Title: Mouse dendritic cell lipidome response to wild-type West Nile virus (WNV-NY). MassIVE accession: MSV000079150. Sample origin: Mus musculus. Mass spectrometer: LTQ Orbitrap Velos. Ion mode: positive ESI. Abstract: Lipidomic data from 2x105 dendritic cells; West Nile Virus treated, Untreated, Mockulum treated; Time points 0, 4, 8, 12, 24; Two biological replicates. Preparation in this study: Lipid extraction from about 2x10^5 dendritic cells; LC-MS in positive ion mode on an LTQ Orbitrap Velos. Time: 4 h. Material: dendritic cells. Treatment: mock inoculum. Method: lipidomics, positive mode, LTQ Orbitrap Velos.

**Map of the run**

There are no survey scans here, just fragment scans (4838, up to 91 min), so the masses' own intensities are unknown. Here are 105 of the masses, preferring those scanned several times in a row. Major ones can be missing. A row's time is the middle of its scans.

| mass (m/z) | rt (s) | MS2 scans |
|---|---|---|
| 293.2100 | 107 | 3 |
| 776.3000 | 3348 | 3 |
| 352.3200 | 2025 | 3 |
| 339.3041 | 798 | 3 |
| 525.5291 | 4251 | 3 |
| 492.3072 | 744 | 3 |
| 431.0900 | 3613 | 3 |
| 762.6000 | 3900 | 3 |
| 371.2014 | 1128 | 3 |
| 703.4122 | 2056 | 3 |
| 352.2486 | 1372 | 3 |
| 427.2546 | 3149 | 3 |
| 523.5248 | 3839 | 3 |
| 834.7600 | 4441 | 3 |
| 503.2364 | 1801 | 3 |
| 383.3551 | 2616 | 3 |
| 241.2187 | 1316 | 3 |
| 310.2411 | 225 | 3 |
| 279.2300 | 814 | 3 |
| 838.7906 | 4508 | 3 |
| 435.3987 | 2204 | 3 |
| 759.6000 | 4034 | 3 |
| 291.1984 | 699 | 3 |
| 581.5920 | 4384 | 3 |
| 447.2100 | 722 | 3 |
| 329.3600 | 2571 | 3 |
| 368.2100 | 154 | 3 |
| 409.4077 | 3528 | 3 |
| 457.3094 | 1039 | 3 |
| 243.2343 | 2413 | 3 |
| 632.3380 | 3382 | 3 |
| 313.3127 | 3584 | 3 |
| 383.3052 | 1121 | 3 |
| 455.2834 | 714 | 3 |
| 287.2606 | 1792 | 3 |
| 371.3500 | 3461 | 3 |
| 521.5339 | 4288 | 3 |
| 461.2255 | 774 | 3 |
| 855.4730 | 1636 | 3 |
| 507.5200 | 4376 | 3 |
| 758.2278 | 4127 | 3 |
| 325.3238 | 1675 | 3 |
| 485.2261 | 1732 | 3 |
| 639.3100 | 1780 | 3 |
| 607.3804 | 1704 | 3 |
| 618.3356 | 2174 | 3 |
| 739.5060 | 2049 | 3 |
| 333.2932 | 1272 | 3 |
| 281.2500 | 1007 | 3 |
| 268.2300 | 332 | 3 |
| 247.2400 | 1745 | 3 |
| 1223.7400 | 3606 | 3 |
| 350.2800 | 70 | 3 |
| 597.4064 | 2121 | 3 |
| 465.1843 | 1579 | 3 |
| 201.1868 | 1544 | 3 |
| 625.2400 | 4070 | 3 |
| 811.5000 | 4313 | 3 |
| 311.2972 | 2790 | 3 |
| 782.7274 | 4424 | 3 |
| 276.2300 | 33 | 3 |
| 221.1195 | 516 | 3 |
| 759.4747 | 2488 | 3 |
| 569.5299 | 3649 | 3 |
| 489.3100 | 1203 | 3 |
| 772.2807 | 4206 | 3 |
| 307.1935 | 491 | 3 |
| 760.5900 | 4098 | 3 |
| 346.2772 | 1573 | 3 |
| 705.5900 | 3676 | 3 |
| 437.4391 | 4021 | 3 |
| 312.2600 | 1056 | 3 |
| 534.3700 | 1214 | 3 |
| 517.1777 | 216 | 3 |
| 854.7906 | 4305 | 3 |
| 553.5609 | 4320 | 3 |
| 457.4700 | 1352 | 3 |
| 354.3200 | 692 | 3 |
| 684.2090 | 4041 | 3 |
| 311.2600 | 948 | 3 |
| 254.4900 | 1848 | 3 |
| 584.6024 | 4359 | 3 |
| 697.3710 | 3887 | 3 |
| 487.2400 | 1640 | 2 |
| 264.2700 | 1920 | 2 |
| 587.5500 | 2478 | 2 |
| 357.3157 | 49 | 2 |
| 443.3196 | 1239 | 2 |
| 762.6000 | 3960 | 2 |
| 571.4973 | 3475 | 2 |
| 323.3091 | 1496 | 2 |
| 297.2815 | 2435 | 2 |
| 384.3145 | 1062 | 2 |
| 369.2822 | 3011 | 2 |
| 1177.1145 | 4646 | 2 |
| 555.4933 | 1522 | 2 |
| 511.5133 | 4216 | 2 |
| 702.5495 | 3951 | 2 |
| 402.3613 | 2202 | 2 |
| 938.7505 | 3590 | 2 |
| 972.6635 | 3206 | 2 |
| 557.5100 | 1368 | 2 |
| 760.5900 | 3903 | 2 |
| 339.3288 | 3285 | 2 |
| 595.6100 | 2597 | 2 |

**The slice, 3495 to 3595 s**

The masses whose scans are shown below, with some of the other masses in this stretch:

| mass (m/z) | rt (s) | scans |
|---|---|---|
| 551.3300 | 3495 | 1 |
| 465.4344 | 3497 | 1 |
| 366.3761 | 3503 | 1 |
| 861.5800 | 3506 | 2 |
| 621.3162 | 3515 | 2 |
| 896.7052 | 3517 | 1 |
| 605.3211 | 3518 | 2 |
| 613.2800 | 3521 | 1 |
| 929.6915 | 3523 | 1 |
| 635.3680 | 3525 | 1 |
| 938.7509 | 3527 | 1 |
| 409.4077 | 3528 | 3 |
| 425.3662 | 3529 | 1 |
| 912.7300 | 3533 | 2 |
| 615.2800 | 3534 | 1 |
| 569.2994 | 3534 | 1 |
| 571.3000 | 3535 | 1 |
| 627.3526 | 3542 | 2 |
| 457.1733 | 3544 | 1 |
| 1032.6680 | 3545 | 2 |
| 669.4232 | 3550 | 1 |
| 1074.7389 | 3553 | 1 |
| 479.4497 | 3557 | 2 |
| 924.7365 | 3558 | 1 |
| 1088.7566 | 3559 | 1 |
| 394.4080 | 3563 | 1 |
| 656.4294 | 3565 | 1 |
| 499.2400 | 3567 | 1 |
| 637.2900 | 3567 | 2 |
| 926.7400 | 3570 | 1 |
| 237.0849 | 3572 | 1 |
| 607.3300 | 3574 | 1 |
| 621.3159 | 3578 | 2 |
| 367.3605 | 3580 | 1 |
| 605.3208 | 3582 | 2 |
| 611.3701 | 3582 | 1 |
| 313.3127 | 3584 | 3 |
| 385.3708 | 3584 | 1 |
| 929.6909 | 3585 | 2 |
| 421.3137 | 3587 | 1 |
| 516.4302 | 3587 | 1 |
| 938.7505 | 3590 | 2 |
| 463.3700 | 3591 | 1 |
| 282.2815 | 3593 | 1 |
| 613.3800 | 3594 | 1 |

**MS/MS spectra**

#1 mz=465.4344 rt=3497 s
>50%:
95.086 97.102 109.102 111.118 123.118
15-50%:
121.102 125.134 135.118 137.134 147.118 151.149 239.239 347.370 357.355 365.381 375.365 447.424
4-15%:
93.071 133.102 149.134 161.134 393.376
Best ion formula, uncertain: C30H57O3+.
Annotated peaks: 93.071: C7H9+; 95.086: C7H11+; 97.102: C7H13+; 109.102: C8H13+; 111.118: C8H15+; 121.102: C9H13+; 123.118: C9H15+; 125.134: C9H17+; 133.102: C10H13+; 135.118: C10H15+; 137.134: C10H17+; 147.118: C11H15+; 149.134: C11H17+; 151.149: C11H19+; 161.134: C12H17+; 239.239: C16H31O+; 347.370: C25H47+; 365.381: C25H49O+; 375.365: C26H47O+ (C4H10O2 lost); 393.376: C26H49O2+ (C4H8O lost); 447.424: C30H55O2+ (H2O lost)

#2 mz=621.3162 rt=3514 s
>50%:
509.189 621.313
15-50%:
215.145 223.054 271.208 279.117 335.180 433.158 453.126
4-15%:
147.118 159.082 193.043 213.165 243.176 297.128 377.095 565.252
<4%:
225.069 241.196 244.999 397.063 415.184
Likely formula C33H50O7P2 ([M+H]+, ion C33H51O7P2+). Likely class: Benzene and substituted derivatives.
Annotated peaks: 147.118: C11H15+; 159.082: C11H11O+; 213.165: C16H21+; 215.145: C15H19O+; 223.054: C11H12O3P+; 225.069: C11H14O3P+; 241.196: C18H25+; 243.176: C17H23O+; 244.999: C5H11O7P2+; 271.208: C19H27O+; 279.117: C15H20O3P+; 297.128: C15H22O4P+; 335.180: C19H28O3P+; 377.095: C15H23O7P2+; 397.063: C17H19O7P2+; 415.184: C20H33O5P2+; 433.158: C19H31O7P2+; 453.126: C21H27O7P2+; 509.189: C25H35O7P2+; 565.252: C29H43O7P2+ (C4H8 lost); 621.313: C33H51O7P2+ (precursor)

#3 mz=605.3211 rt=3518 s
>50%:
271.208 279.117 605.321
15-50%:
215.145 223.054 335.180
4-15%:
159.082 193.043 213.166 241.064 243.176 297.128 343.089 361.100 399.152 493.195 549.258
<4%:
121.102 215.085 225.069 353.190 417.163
Level 2: Bis (2,4-di-tert-butylphenyl) pentaerythritol diphosphite | C33H50O6P2 | [M+H]+ | CC(C)(C)c1ccc(OP2OCC3(CO2)COP(Oc2ccc(C(C)(C)C)cc2C(C)(C)C)OC3)c(C(C)(C)C)c1.
Annotated peaks: 159.082: C11H11O+; 213.166: C16H21+; 215.145: C15H19O+; 223.054: C11H12O3P+; 243.176: C17H23O+; 271.208: C19H27O+; 279.117: C15H20O3P+; 335.180: C19H28O3P+; 605.321: C33H51O6P2+ (precursor)

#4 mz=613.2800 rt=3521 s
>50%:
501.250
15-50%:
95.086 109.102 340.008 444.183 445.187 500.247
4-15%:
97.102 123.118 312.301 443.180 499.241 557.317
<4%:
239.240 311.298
Small ions: 123.118 C9H15+, 109.102 C8H13+, 97.102 C7H13+, 95.086 C7H11+. No formula scored well. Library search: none.

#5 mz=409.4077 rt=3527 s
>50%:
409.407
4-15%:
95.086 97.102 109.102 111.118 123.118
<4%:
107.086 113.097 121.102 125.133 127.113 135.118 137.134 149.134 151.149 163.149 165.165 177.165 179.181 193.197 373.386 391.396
Likely formula C27H52O2 ([M+H]+, ion C27H53O2+).
Annotated peaks: 95.086: C7H11+; 97.102: C7H13+; 107.086: C8H11+; 109.102: C8H13+; 111.118: C8H15+; 113.097: C7H13O+; 121.102: C9H13+; 123.118: C9H15+; 125.133: C9H17+; 127.113: C8H15O+; 135.118: C10H15+; 137.134: C10H17+; 149.134: C11H17+; 151.149: C11H19+; 163.149: C12H19+; 165.165: C12H21+; 177.165: C13H21+; 179.181: C13H23+; 193.197: C14H25+; 373.386: C27H49+ (2 H2O lost); 391.396: C27H51O+ (H2O lost); 409.407: C27H53O2+ (precursor)

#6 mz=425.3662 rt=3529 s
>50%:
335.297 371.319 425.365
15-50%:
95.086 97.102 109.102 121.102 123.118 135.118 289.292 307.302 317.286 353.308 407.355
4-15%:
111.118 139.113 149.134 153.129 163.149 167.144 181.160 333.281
Composition C26H49O4+; not identified further.
Annotated peaks: 95.086: C7H11+; 97.102: C7H13+; 109.102: C8H13+; 111.118: C8H15+; 121.102: C9H13+; 123.118: C9H15+; 135.118: C10H15+; 139.113: C9H15O+; 149.134: C11H17+; 153.129: C10H17O+; 163.149: C12H19+; 167.144: C11H19O+; 181.160: C12H21O+; 289.292: C21H37+; 307.302: C21H39O+; 335.297: C22H39O2+ (C4H10O2 lost); 353.308: C22H41O3+ (C4H8O lost); 371.319: C22H43O4+ (C4H6 lost); 407.355: C26H47O3+ (H2O lost); 425.365: C26H49O4+ (precursor)

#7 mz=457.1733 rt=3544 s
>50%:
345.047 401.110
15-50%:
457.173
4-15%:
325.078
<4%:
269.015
Losses from the precursor: C4H8 to 401.110. Ranked ion formulas (unconfirmed): C21H29O11+, score 0.49. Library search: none.

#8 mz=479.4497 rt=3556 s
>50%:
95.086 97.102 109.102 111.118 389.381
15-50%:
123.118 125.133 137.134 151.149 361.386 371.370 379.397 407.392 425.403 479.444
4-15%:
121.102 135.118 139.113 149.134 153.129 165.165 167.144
Best ion formula, uncertain: C31H59O3+.
Annotated peaks: 95.086: C7H11+; 97.102: C7H13+; 109.102: C8H13+; 111.118: C8H15+; 121.102: C9H13+; 123.118: C9H15+; 125.133: C9H17+; 135.118: C10H15+; 137.134: C10H17+; 139.113: C9H15O+; 149.134: C11H17+; 151.149: C11H19+; 153.129: C10H17O+; 165.165: C12H21+; 167.144: C11H19O+; 361.386: C26H49+; 379.397: C26H51O+; 389.381: C27H49O+ (C4H10O2 lost); 407.392: C27H51O2+ (C4H8O lost); 425.403: C27H53O3+ (C4H6 lost)

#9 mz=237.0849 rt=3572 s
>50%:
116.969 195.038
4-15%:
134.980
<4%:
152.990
Likely calcium adduct ion: CaC8H21O3S+.

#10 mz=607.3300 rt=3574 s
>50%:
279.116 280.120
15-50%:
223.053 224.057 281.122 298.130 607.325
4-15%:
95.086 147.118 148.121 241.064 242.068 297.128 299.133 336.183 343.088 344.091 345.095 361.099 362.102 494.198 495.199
Small ions: 147.118 C11H15+, 95.086 C7H11+. No formula scored well. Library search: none.

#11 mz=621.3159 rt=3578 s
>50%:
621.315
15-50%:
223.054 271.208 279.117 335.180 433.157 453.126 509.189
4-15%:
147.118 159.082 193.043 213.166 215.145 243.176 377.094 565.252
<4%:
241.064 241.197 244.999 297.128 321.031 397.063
Likely formula C33H50O7P2 ([M+H]+, ion C33H51O7P2+). Likely class: Benzene and substituted derivatives.
Annotated peaks: 147.118: C11H15+; 159.082: C11H11O+; 213.166: C16H21+; 215.145: C15H19O+; 223.054: C11H12O3P+; 241.064: C11H14O4P+; 241.197: C18H25+; 243.176: C17H23O+; 244.999: C5H11O7P2+; 271.208: C19H27O+; 279.117: C15H20O3P+; 297.128: C15H22O4P+; 321.031: C11H15O7P2+; 335.180: C19H28O3P+; 377.094: C15H23O7P2+; 397.063: C17H19O7P2+; 433.157: C19H31O7P2+; 453.126: C21H27O7P2+; 509.189: C25H35O7P2+; 565.252: C29H43O7P2+ (C4H8 lost); 621.315: C33H51O7P2+ (precursor)

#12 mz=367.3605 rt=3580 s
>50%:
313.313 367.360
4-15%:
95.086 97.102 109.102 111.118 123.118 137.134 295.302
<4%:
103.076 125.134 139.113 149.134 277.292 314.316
Composition C24H47O2+; not identified further. Likely class: Fatty Acyls.
Annotated peaks: 95.086: C7H11+; 97.102: C7H13+; 109.102: C8H13+; 111.118: C8H15+; 123.118: C9H15+; 137.134: C10H17+; 277.292: C20H37+ (C4H10O2 lost); 295.302: C20H39O+ (C4H8O lost); 313.313: C20H41O2+ (C4H6 lost); 367.360: C24H47O2+ (precursor)

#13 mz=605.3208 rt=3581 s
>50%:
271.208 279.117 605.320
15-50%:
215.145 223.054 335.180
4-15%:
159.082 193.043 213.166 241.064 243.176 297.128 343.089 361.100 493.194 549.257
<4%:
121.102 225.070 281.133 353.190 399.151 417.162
Neutral formula C33H50O6P2 ([M+H]+); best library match Bis (2,4-di-tert-butylphenyl) pentaerythritol diphosphite, SMILES C1OP(Oc2ccc(C(C)(C)C)cc2C(C)(C)C)OCC12COP(Oc1ccc(C(C)(C)C)cc1C(C)(C)C)OC2.
Annotated peaks: 159.082: C11H11O+; 213.166: C16H21+; 215.145: C15H19O+; 223.054: C11H12O3P+; 243.176: C17H23O+; 271.208: C19H27O+; 279.117: C15H20O3P+; 335.180: C19H28O3P+; 605.320: C33H51O6P2+ (precursor)

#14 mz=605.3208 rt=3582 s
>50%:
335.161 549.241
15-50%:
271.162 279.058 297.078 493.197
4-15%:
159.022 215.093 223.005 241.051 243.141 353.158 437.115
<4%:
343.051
Composition C33H51O6P2+; not identified further. A better scan would help confirm this.

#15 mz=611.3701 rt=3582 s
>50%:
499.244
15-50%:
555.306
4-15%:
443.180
Best ion formula, uncertain: C40H52O3P+. Likely class: Benzene and substituted derivatives.
Annotated peaks: 443.180: C28H28O3P+; 499.244: C32H36O3P+; 555.306: C36H44O3P+ (C4H8 lost)
Ranked candidates for C40H51O3P [M+H]+: CC(C)(C)c1ccc(OP(Oc2ccc(-c3ccccc3)cc2)Oc2ccc(C(C)(C)C)cc2C(C)(C)C)c(C(C)(C)C)c1 (in silico) 0.10; something else 0.90

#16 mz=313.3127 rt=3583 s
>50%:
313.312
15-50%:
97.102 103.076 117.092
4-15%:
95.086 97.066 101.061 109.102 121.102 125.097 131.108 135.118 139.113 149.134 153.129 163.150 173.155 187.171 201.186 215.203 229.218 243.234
Composition C20H41O2+; not identified further. Likely class: Fatty Acyls.
Annotated peaks: 95.086: C7H11+; 97.066: C6H9O+; 97.102: C7H13+; 101.061: C5H9O2+; 103.076: C5H11O2+; 109.102: C8H13+; 117.092: C6H13O2+; 121.102: C9H13+; 125.097: C8H13O+; 131.108: C7H15O2+; 135.118: C10H15+; 139.113: C9H15O+; 149.134: C11H17+; 153.129: C10H17O+; 163.150: C12H19+; 173.155: C10H21O2+; 187.171: C11H23O2+; 201.186: C12H25O2+; 215.203: C13H27O2+ (C7H14 lost); 229.218: C14H29O2+ (C6H12 lost); 243.234: C15H31O2+ (C5H10 lost); 313.312: C20H41O2+ (precursor)

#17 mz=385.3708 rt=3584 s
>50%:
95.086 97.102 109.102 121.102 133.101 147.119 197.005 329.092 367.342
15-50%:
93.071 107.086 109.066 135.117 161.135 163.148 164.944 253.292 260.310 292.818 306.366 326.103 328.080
Best ion formula, uncertain: C24H49O3+.
Annotated peaks: 93.071: C7H9+; 95.086: C7H11+; 97.102: C7H13+; 107.086: C8H11+; 109.066: C7H9O+; 109.102: C8H13+; 121.102: C9H13+; 133.101: C10H13+; 135.117: C10H15+; 147.119: C11H15+; 161.135: C12H17+
Ranked candidates for C24H48O3 [M+H]+: methyl 15-hydroxytricosanoate, CCCCCCCCC(O)CCCCCCCCCCCCCC(=O)OC 0.05; methyl 16-hydroxytricosanoate, CCCCCCCC(O)CCCCCCCCCCCCCCC(=O)OC 0.05; methyl 14-hydroxytricosanoate, CCCCCCCCCC(O)CCCCCCCCCCCCC(=O)OC 0.05; methyl 10-hydroxytricosanoate, CCCCCCCCCCCCCC(O)CCCCCCCCC(=O)OC 0.05; methyl 18-hydroxytricosanoate, CCCCCC(O)CCCCCCCCCCCCCCCCC(=O)OC 0.05; something else 0.75

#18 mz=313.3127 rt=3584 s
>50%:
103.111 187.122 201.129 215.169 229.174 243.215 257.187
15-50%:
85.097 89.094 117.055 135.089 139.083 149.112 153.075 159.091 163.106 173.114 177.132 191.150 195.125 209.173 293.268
Best ion formula, uncertain: C20H41O2+. Much of the strong signal is not assigned to this ion.

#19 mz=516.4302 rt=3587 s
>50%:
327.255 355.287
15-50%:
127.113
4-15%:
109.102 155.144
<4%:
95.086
Likely formula C29H54O6 ([M+NH4]+, ion C29H58NO6+). Likely class: Glycerolipids.
Annotated peaks: 109.102: C8H13+; 127.113: C8H15O+; 155.144: C10H19O+; 327.255: C19H35O4+; 355.287: C21H39O4+

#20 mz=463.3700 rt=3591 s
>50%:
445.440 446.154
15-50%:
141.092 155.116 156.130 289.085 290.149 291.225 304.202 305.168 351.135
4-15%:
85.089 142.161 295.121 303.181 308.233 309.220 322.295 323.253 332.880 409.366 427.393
Losses from the precursor: HCl to 427.393. Small ions: 142.161 C9H20N+, 141.092 C8H13O2+. No formula scored well. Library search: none.

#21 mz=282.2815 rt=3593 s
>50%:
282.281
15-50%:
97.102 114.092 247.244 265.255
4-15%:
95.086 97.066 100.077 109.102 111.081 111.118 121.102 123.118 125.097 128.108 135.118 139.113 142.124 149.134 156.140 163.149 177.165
Tentatively the lipid FA 18:1 amide (C18H35NO, [M+H]+).
Annotated peaks: 95.086: C7H11+; 97.066: C6H9O+; 97.102: C7H13+; 100.077: C5H10NO+; 109.102: C8H13+; 111.081: C7H11O+; 111.118: C8H15+; 114.092: C6H12NO+; 121.102: C9H13+; 123.118: C9H15+; 125.097: C8H13O+; 128.108: C7H14NO+; 135.118: C10H15+; 139.113: C9H15O+; 142.124: C8H16NO+; 149.134: C11H17+; 156.140: C9H18NO+; 247.244: C18H31+ (H2O + NH3 lost); 265.255: C18H33O+ (NH3 lost); 282.281: C18H36NO+ (precursor)

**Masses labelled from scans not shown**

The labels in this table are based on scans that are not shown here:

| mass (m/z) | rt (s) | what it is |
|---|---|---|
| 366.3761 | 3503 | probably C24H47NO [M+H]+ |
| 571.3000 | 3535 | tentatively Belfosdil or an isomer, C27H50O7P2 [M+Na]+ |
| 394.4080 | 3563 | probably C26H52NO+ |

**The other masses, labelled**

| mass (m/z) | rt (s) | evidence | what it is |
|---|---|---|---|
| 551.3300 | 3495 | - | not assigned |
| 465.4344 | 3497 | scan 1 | tentatively C30H57O3+ |
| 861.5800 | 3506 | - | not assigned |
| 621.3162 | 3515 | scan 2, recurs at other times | probably C33H50O7P2 [M+H]+ (perhaps background, or a peak's tail) |
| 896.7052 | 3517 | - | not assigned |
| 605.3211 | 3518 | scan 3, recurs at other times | putatively Bis (2,4-di-tert-butylphenyl) pentaerythritol diphosphite, C33H50O6P2 [M+H]+, usually a lab contaminant (perhaps background, or a peak's tail) |
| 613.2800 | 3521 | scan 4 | not assigned |
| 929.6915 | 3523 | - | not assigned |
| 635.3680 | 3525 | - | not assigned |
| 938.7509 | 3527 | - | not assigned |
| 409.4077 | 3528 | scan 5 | probably C27H52O2 [M+H]+ |
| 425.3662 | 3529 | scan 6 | C26H49O4+ |
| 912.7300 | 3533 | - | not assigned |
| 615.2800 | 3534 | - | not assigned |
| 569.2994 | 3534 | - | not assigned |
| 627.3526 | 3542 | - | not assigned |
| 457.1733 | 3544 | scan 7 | not assigned |
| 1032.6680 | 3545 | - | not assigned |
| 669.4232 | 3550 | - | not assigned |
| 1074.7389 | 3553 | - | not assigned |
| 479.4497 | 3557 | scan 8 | tentatively C31H59O3+ |
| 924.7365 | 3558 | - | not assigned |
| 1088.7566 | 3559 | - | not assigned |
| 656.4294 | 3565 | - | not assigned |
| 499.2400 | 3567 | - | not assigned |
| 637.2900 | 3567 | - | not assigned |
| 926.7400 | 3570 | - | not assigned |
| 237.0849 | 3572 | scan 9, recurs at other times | probably a calcium adduct ion (perhaps background, or a peak's tail) |
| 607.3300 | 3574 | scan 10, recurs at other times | not assigned (perhaps background, or a peak's tail) |
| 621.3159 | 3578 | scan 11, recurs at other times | probably C33H50O7P2 [M+H]+ (perhaps background, or a peak's tail) |
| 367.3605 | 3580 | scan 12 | C24H47O2+ |
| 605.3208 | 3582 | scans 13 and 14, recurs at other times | putatively Bis (2,4-di-tert-butylphenyl) pentaerythritol diphosphite, C33H50O6P2 [M+H]+, usually a lab contaminant (perhaps background, or a peak's tail) |
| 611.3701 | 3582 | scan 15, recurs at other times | tentatively C40H52O3P+ (perhaps background, or a peak's tail) |
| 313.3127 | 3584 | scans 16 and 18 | C20H41O2+ |
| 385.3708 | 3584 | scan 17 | tentatively C24H49O3+ |
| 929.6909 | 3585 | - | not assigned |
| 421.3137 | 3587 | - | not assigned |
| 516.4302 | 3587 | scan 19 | probably C29H54O6 [M+NH4]+ |
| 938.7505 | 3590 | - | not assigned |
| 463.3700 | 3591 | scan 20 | not assigned |
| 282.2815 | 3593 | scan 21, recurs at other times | tentatively FA 18:1 amide, C18H35NO [M+H]+, usually a lab contaminant (perhaps background, or a peak's tail) |
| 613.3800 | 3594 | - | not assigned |